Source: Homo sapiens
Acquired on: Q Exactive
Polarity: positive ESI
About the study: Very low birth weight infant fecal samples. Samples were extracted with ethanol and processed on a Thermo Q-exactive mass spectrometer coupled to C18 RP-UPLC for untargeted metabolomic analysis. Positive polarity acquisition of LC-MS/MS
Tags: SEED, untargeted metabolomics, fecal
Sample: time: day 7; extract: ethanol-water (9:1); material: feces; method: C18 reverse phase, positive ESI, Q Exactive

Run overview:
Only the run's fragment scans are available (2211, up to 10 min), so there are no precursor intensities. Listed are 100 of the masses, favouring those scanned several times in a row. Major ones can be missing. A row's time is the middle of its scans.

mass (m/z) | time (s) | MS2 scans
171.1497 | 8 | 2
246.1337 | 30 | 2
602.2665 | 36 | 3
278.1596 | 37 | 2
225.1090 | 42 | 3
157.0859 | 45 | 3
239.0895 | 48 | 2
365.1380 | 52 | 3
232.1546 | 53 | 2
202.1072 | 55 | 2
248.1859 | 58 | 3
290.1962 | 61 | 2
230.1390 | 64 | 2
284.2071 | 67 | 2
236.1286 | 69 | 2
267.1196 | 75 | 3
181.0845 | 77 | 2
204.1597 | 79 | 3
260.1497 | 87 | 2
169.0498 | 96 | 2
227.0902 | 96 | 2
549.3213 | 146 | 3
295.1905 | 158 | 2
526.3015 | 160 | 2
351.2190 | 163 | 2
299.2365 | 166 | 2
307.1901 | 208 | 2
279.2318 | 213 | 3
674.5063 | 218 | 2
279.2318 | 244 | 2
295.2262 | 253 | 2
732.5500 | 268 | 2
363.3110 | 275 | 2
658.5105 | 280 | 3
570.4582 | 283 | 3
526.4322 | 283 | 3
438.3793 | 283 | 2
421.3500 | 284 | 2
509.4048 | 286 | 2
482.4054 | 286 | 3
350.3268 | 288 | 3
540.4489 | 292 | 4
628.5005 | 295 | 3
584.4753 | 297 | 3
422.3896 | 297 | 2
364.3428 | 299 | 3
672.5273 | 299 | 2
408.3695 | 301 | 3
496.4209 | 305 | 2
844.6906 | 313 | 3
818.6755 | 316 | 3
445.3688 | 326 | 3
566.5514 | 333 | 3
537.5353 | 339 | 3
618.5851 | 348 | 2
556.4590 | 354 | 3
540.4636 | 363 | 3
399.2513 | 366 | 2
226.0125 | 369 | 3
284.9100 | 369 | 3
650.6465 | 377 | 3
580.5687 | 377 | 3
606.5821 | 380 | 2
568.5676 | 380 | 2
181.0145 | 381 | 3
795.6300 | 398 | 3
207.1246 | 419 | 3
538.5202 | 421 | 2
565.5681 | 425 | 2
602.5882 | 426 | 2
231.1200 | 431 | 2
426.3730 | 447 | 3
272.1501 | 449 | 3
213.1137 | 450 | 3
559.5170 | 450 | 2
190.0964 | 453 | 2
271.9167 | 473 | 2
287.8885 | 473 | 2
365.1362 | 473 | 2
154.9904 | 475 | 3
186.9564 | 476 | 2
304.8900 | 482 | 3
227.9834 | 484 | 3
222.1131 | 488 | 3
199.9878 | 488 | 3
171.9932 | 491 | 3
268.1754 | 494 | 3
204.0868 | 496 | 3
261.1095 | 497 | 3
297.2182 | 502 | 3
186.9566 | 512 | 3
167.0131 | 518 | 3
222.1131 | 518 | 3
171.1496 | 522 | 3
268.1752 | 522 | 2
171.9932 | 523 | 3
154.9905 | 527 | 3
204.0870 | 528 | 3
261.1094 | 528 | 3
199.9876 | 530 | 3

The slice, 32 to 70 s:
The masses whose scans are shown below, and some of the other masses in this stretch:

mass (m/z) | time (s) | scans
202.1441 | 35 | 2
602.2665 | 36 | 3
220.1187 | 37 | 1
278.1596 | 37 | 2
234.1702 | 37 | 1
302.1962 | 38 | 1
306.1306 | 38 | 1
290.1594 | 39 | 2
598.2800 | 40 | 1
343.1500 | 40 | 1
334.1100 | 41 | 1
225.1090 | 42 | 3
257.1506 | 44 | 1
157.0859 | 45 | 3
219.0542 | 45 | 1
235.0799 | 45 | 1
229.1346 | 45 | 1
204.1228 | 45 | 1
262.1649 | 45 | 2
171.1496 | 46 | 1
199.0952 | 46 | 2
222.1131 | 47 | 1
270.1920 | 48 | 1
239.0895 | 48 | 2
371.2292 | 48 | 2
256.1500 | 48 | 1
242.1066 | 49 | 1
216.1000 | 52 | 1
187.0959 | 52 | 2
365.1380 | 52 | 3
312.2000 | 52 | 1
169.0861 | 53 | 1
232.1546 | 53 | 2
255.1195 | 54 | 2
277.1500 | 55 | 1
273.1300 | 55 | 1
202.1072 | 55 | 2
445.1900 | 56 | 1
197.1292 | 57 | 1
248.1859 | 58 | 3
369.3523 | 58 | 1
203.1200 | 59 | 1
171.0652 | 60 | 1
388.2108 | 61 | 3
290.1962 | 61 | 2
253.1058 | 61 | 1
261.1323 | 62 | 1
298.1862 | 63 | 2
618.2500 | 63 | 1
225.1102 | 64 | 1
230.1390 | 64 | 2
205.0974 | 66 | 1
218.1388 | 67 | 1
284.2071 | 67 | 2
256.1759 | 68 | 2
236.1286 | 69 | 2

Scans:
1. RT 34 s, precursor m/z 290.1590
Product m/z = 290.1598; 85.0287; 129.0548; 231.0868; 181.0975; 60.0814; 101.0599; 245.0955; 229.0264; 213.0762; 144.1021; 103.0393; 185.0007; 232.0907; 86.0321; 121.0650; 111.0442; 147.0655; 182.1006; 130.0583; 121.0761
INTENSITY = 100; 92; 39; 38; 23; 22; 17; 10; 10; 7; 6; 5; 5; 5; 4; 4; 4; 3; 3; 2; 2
acylcarnitine; CAR 6:1;O2; C13H23NO6; [M+H]+.
Peak formulas, by exact mass:
- 60.0814 C3H10N+
- 85.0287 C4H5O2+
- 101.0599 C5H9O2+
- 103.0393 C4H7O3+
- 121.0650 C8H9O+
- 129.0548 C6H9O3+
- 144.1021 C7H14NO2+
- 213.0762 C10H13O5+
- 231.0868 C10H15O6+ (loss of C3H9N)
- 290.1598 C13H24NO6+ precursor

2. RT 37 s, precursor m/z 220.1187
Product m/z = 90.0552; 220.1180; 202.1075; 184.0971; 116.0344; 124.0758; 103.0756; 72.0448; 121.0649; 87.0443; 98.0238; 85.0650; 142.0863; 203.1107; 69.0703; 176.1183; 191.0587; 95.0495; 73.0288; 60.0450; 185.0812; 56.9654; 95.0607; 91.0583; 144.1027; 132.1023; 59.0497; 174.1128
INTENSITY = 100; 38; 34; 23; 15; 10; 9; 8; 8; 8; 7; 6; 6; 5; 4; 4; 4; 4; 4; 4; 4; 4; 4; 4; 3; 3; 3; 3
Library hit: pantothenic acid; C9H17NO5; [M+H]+; CC(C)(CO)C(O)C(=O)NCCC(=O)O.
Peak formulas, by exact mass:
- 59.0497 C3H7O+
- 69.0703 C5H9+
- 72.0448 C3H6NO+
- 73.0288 C3H5O2+
- 85.0650 C5H9O+
- 90.0552 C3H8NO2+
- 95.0495 C6H7O+
- 98.0238 C4H4NO2+
- 103.0756 C5H11O2+ (*C(O)C(C)(C)CO)
- 116.0344 C4H6NO3+ (*C(=O)NCCC(=O)O)
- 124.0758 C7H10NO+
- 142.0863 C7H12NO2+ (loss of C2H6O3)
- 174.1128 C8H16NO3+ (loss of CH2O2)
- 184.0971 C9H14NO3+ (loss of 2 H2O)
- 202.1075 C9H16NO4+ (loss of H2O)
- 220.1180 C9H18NO5+ precursor

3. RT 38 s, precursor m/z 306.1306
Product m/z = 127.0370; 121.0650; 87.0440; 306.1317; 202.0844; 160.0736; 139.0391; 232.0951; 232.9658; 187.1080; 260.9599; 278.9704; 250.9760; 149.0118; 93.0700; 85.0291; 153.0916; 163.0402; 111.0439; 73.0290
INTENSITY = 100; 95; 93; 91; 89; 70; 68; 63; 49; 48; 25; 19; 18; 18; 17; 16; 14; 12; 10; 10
Tentative composition C14H21NNaO5+. Confidence 0.75.
Peak formulas, by exact mass:
- 73.0290 C3H5O2+
- 85.0291 C4H5O2+
- 87.0440 C4H7O2+
- 93.0700 C7H9+
- 111.0439 C6H7O2+
- 121.0650 C8H9O+
- 127.0370 C4H8NaO3+
- 139.0391 C7H7O3+
- 153.0916 C9H13O2+
- 160.0736 C8H11NNaO+
- 163.0402 C9H7O3+
- 202.0844 C10H13NNaO2+
- 232.0951 C11H15NNaO3+ (loss of C3H6O2)
- 306.1317 C14H21NNaO5+ precursor

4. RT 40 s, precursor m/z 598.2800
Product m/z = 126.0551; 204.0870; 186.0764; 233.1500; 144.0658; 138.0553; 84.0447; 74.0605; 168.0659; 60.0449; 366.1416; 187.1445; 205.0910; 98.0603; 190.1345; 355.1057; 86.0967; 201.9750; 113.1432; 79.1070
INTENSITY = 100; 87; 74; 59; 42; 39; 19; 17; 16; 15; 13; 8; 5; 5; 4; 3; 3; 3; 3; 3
Likely formula C24H43N3O14 ([M+H]+, ion C24H44N3O14+). Confidence 1.00.
Peak formulas, by exact mass:
- 60.0449 C2H6NO+
- 74.0605 C3H8NO+
- 84.0447 C4H6NO+
- 98.0603 C5H8NO+
- 126.0551 C6H8NO2+
- 138.0553 C7H8NO2+
- 144.0658 C6H10NO3+
- 168.0659 C8H10NO3+
- 186.0764 C8H12NO4+
- 187.1445 C9H19N2O2+
- 204.0870 C8H14NO5+
- 233.1500 C10H21N2O4+
- 366.1416 C14H24NO10+
Possible structures for C24H43N3O14 [M+H]+ (probability):
- CCC(C)C(NC(=O)C(N)C(C)OC1OC(CO)C(O)C(OC2OC(CO)C(O)C(O)C2O)C1NC(C)=O)C(=O)O (in silico), p=0.08
- CC(=O)NC1C(OC(C)C(N)C(=O)NC(CC(C)C)C(=O)O)OC(CO)C(O)C1OC1OC(CO)C(O)C(O)C1O (in silico), p=0.04
- none of these, p=0.88

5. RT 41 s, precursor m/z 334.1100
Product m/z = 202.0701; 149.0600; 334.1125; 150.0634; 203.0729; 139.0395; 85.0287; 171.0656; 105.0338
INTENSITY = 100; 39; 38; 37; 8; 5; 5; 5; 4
Likely formula C12H17N5O5 ([M+Na]+, ion C12H17N5NaO5+). Confidence 0.91.
Peak formulas, by exact mass:
- 85.0287 C4H5O2+
- 105.0338 C7H5O+
- 139.0395 C7H7O3+
- 149.0600 C9H9O2+
- 150.0634 C5H9N3NaO+
- 171.0656 C8H11O4+
- 202.0701 C7H9N5NaO+
- 334.1125 C12H17N5NaO5+ precursor

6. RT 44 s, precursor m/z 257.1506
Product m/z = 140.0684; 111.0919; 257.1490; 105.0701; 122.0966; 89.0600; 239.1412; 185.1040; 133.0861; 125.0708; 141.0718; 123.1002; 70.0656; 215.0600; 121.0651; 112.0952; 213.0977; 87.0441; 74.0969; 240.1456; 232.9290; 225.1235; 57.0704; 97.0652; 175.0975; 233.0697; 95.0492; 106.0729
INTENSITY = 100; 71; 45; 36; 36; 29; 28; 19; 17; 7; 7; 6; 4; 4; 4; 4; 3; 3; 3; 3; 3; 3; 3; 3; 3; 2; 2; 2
Tentative composition C15H22NaO2+. Another ion of the same compound would help confirm this. Some main peaks are unassigned, so the spectrum may be mixed.

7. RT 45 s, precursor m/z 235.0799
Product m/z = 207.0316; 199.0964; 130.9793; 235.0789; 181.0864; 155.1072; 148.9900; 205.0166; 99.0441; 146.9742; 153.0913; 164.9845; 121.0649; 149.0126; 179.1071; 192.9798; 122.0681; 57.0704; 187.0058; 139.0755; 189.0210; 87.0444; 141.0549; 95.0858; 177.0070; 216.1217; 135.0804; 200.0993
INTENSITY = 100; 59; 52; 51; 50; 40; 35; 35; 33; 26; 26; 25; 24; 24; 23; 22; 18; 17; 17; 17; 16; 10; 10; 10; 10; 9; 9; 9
Ion formula C8H12N4NaO3+; adduct and structure open. Another ion of the same compound would help confirm this. Some main peaks are unassigned, so the spectrum may be mixed.

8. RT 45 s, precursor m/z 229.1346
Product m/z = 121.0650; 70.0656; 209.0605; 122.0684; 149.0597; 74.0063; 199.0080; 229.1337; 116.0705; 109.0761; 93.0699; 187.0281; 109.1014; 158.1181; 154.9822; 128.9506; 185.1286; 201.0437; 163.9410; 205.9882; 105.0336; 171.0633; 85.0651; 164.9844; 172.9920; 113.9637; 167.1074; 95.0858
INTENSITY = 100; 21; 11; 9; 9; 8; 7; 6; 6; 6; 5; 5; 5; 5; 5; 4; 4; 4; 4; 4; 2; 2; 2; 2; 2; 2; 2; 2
Tentative composition C14H17N2O+. The call may need more than this one scan. Confidence 0.81.
Peak formulas, by exact mass:
- 70.0656 C4H8N+
- 93.0699 C7H9+
- 109.0761 C6H9N2+
- 109.1014 C8H13+
- 121.0650 C8H9O+
- 229.1337 C14H17N2O+ precursor

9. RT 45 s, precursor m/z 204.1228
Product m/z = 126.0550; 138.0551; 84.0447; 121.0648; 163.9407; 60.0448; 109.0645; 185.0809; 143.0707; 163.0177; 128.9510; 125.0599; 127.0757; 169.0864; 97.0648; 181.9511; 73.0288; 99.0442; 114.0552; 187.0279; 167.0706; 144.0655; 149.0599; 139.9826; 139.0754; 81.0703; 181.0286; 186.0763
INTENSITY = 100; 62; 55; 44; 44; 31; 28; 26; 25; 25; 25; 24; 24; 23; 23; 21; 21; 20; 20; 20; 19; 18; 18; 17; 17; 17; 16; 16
Ion formula C9H18NO4+; adduct and structure open. A better scan would help confirm this. Confidence 0.97.
Peak formulas, by exact mass:
- 73.0288 C3H5O2+
- 81.0703 C6H9+
- 97.0648 C6H9O+
- 99.0442 C5H7O2+
- 109.0645 C7H9O+
- 121.0648 C8H9O+
- 125.0599 C7H9O2+
- 127.0757 C7H11O2+ (loss of C2H7NO2)
- 139.0754 C8H11O2+
- 143.0707 C7H11O3+ (loss of C2H7NO)
- 169.0864 C9H13O3+ (loss of H2O + NH3)

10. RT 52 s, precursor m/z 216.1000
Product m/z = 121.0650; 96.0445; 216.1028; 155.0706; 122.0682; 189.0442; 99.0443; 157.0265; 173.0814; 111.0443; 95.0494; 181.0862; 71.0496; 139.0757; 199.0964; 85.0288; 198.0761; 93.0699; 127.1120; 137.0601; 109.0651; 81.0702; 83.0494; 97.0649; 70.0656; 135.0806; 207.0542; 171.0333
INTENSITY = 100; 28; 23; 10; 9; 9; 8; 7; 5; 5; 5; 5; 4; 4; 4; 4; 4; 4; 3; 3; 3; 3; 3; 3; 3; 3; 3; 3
Likely formula C11H15NO2 ([M+Na]+, ion C11H15NNaO2+). Another ion of the same compound would help confirm this. Confidence 0.81.
Peak formulas, by exact mass:
- 71.0496 C4H7O+
- 95.0494 C6H7O+
- 96.0445 C5H6NO+
- 99.0443 C5H7O2+
- 111.0443 C6H7O2+
- 121.0650 C8H9O+ (loss of C3H6NNaO)
- 155.0706 C9H10NNa+•
- 157.0265 C8H6NaO2+ (loss of C3H9N)

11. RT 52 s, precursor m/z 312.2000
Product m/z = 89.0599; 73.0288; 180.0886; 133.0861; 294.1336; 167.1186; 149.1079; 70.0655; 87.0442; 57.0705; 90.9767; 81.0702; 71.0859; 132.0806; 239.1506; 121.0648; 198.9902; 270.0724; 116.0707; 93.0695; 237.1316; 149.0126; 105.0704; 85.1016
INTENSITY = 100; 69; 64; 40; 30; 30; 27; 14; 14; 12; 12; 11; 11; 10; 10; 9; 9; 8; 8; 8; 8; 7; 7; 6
Likely formula C13H26O7 ([M+NH4]+, ion C13H30NO7+). A better scan would help confirm this. Confidence 0.71.
Peak formulas, by exact mass:
- 57.0705 C4H9+
- 71.0859 C5H11+
- 73.0288 C3H5O2+
- 81.0702 C6H9+
- 85.1016 C6H13+
- 87.0442 C4H7O2+
- 89.0599 C4H9O2+
- 93.0695 C7H9+
- 105.0704 C8H9+
- 121.0648 C8H9O+
- 133.0861 C6H13O3+
Possible structures for C13H26O7 [M+NH4]+ (probability):
- O=CCCOCCOCCOCCOCCOCCO (in silico), p=0.12
- OCCOCCOCCOCCOCCOCC1CO1, p=0.04
- none of these, p=0.84

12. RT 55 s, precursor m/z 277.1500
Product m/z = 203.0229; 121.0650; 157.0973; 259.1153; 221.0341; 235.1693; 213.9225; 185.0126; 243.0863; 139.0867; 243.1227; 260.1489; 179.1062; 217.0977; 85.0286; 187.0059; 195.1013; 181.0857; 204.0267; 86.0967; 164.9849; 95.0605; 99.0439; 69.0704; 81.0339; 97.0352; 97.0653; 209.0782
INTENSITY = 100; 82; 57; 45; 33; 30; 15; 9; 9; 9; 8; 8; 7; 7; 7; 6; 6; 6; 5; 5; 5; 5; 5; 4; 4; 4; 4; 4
Small ions: 86.0967 C5H12N+.

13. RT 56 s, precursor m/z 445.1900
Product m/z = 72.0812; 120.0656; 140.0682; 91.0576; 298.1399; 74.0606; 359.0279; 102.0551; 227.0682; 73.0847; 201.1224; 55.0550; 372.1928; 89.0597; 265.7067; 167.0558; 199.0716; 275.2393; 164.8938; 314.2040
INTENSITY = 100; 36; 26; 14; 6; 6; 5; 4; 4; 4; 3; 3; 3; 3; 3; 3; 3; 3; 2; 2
Small ions: 120.0656 C4H10NO3+, 74.0606 C3H8NO+, 72.0812 C4H10N+.

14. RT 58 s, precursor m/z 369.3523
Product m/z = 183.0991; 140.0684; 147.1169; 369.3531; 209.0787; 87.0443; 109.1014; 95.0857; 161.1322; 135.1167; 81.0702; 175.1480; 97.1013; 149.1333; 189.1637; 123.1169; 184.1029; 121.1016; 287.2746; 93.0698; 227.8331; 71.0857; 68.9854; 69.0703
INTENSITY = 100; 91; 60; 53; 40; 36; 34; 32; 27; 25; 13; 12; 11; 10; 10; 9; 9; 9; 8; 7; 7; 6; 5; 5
Tentative composition C27H45+.

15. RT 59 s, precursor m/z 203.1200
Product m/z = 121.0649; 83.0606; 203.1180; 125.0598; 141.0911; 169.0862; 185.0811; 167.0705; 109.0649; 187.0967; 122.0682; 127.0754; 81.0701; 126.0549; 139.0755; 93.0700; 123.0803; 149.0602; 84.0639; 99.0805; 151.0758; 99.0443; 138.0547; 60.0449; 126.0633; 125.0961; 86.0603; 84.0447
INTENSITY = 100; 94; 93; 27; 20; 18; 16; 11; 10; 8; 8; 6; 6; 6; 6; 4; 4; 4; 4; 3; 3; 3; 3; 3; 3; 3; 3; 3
Likely formula C12H14N2O ([M+H]+, ion C12H15N2O+). Confidence 0.87.
Peak formulas, by exact mass:
- 81.0701 C6H9+
- 83.0606 C4H7N2+
- 93.0700 C7H9+
- 109.0649 C7H9O+ (loss of C5H6N2)
- 121.0649 C8H9O+ (loss of C4H6N2)
- 123.0803 C8H11O+ (loss of C4H4N2)
- 203.1180 C12H15N2O+ precursor

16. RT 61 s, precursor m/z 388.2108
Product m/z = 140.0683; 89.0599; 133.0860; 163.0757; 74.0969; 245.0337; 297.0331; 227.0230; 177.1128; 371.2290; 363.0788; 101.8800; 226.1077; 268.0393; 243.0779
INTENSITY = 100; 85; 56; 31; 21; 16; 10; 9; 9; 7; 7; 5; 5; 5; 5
Likely formula C22H29NO5 ([M+H]+, ion C22H30NO5+). A better scan would help confirm this. Confidence 0.72.
Peak formulas, by exact mass:
- 74.0969 C4H12N+
- 163.0757 C10H11O2+
- 226.1077 C11H16NO4+
Possible structures for C22H29NO5 [M+H]+ (probability):
- CCOC(=O)c1cc(C(C)(C)C)oc1CNC(=O)c1c(C)oc2c1CCCC2, p=0.32
- none of these, p=0.68

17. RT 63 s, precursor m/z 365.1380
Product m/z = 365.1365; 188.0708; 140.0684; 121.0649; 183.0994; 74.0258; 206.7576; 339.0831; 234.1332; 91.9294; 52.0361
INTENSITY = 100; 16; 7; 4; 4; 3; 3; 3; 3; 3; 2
Tentative composition C20H22NaO5+. A better scan would help confirm this.

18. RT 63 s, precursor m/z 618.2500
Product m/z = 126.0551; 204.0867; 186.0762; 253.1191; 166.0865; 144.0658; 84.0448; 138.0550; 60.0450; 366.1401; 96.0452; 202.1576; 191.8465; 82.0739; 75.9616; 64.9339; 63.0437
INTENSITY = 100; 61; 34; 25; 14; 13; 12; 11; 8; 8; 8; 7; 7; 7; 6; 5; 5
Likely formula C26H39N3O14 ([M+H]+, ion C26H40N3O14+). Confidence 0.97.
Peak formulas, by exact mass:
- 60.0450 C2H6NO+
- 63.0437 C2H7O2+
- 84.0448 C4H6NO+
- 96.0452 C5H6NO+
- 126.0551 C6H8NO2+
- 138.0550 C7H8NO2+
- 144.0658 C6H10NO3+
- 166.0865 C9H12NO2+
- 186.0762 C8H12NO4+
- 204.0867 C8H14NO5+
- 253.1191 C12H17N2O4+
- 366.1401 C14H24NO10+

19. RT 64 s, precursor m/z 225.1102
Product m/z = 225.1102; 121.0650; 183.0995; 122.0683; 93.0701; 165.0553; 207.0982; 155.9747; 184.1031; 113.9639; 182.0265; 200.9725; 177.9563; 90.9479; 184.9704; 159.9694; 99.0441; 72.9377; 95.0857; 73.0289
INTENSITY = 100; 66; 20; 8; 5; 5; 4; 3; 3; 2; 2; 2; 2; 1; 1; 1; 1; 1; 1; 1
Likely formula C10H18O4 ([M+Na]+, ion C10H18NaO4+). Confidence 0.82.
Peak formulas, by exact mass:
- 93.0701 C7H9+
- 121.0650 C8H9O+
- 183.0995 C8H16NaO3+ (loss of C2H2O)
- 225.1102 C10H18NaO4+ precursor

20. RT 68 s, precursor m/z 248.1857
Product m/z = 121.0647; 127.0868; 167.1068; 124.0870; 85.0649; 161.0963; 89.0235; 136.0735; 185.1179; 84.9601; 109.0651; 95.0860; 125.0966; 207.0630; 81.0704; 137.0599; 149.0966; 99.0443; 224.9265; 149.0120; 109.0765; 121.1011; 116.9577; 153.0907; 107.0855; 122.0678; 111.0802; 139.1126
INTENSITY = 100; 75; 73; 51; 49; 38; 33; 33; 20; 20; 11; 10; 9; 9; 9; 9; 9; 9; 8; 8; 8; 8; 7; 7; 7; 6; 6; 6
Tentative composition C12H26NO4+. Confidence 0.50.
Peak formulas, by exact mass:
- 81.0704 C6H9+
- 85.0649 C5H9O+
- 89.0235 C3H5O3+
- 95.0860 C7H11+
- 99.0443 C5H7O2+
- 107.0855 C8H11+
- 109.0651 C7H9O+
- 111.0802 C7H11O+
- 121.0647 C8H9O+
- 121.1011 C9H13+
- 125.0966 C8H13O+
- 139.1126 C9H15O+
- 149.0966 C10H13O+
- 153.0907 C9H13O2+
- 167.1068 C10H15O2+
- 185.1179 C10H17O3+

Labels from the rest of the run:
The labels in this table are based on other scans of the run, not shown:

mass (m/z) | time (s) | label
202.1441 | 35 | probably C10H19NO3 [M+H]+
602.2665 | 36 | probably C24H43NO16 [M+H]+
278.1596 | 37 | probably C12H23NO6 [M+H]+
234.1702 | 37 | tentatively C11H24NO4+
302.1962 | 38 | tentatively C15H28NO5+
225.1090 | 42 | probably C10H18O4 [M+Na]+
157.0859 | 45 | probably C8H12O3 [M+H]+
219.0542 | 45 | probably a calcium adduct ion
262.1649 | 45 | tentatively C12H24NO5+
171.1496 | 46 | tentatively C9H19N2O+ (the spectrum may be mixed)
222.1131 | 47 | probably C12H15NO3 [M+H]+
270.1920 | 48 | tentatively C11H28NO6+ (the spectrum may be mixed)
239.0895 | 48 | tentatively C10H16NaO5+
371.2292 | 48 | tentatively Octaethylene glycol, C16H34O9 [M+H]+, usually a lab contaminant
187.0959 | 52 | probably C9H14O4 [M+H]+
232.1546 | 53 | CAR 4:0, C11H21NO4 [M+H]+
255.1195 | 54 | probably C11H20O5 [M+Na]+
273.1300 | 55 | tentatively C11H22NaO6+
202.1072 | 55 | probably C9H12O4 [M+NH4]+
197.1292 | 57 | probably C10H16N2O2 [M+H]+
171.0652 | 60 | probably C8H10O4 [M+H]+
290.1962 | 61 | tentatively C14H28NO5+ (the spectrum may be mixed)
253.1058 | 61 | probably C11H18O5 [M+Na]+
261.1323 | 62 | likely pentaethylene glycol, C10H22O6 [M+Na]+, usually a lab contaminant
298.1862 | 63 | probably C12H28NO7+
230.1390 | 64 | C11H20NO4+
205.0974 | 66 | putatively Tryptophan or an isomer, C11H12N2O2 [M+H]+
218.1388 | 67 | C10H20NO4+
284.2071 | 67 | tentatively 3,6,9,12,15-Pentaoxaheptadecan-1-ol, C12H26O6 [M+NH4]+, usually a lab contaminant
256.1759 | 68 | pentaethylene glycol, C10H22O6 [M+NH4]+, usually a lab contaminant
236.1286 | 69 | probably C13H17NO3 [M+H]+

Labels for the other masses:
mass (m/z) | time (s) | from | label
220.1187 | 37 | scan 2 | putatively pantothenic acid, C9H17NO5 [M+H]+
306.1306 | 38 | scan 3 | tentatively C14H21NNaO5+
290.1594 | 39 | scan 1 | CAR 6:1;O2, C13H23NO6 [M+H]+
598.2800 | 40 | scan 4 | probably C24H43N3O14 [M+H]+
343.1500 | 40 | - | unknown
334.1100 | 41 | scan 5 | probably C12H17N5O5 [M+Na]+
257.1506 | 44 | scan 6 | tentatively C15H22NaO2+ (the spectrum may be mixed)
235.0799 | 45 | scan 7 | probably C8H12N4NaO3+ (the spectrum may be mixed)
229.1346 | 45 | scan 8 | tentatively C14H17N2O+
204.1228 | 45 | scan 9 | probably C9H18NO4+
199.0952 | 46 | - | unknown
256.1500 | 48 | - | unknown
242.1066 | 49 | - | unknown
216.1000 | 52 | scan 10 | probably C11H15NO2 [M+Na]+
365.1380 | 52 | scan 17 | tentatively C20H22NaO5+
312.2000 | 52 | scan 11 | probably C13H26O7 [M+NH4]+
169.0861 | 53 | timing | probably [M+H-H2O]+ of the molecule that gives 187.0959 (C9H14O4)
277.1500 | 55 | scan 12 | unknown
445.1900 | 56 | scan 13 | unknown
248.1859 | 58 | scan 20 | tentatively C12H26NO4+
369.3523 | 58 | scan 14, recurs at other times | tentatively C27H45+ (perhaps background, or a peak's tail)
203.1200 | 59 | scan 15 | probably C12H14N2O [M+H]+
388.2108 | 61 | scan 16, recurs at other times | probably C22H29NO5 [M+H]+ (perhaps background, or a peak's tail)
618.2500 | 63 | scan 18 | probably C26H39N3O14 [M+H]+
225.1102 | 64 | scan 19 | probably C10H18O4 [M+Na]+

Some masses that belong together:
- At 52 s, 2 masses probably come from one molecule, C9H14O4: 187.0959 [M+H]+ and 169.0861 [M+H-H2O]+.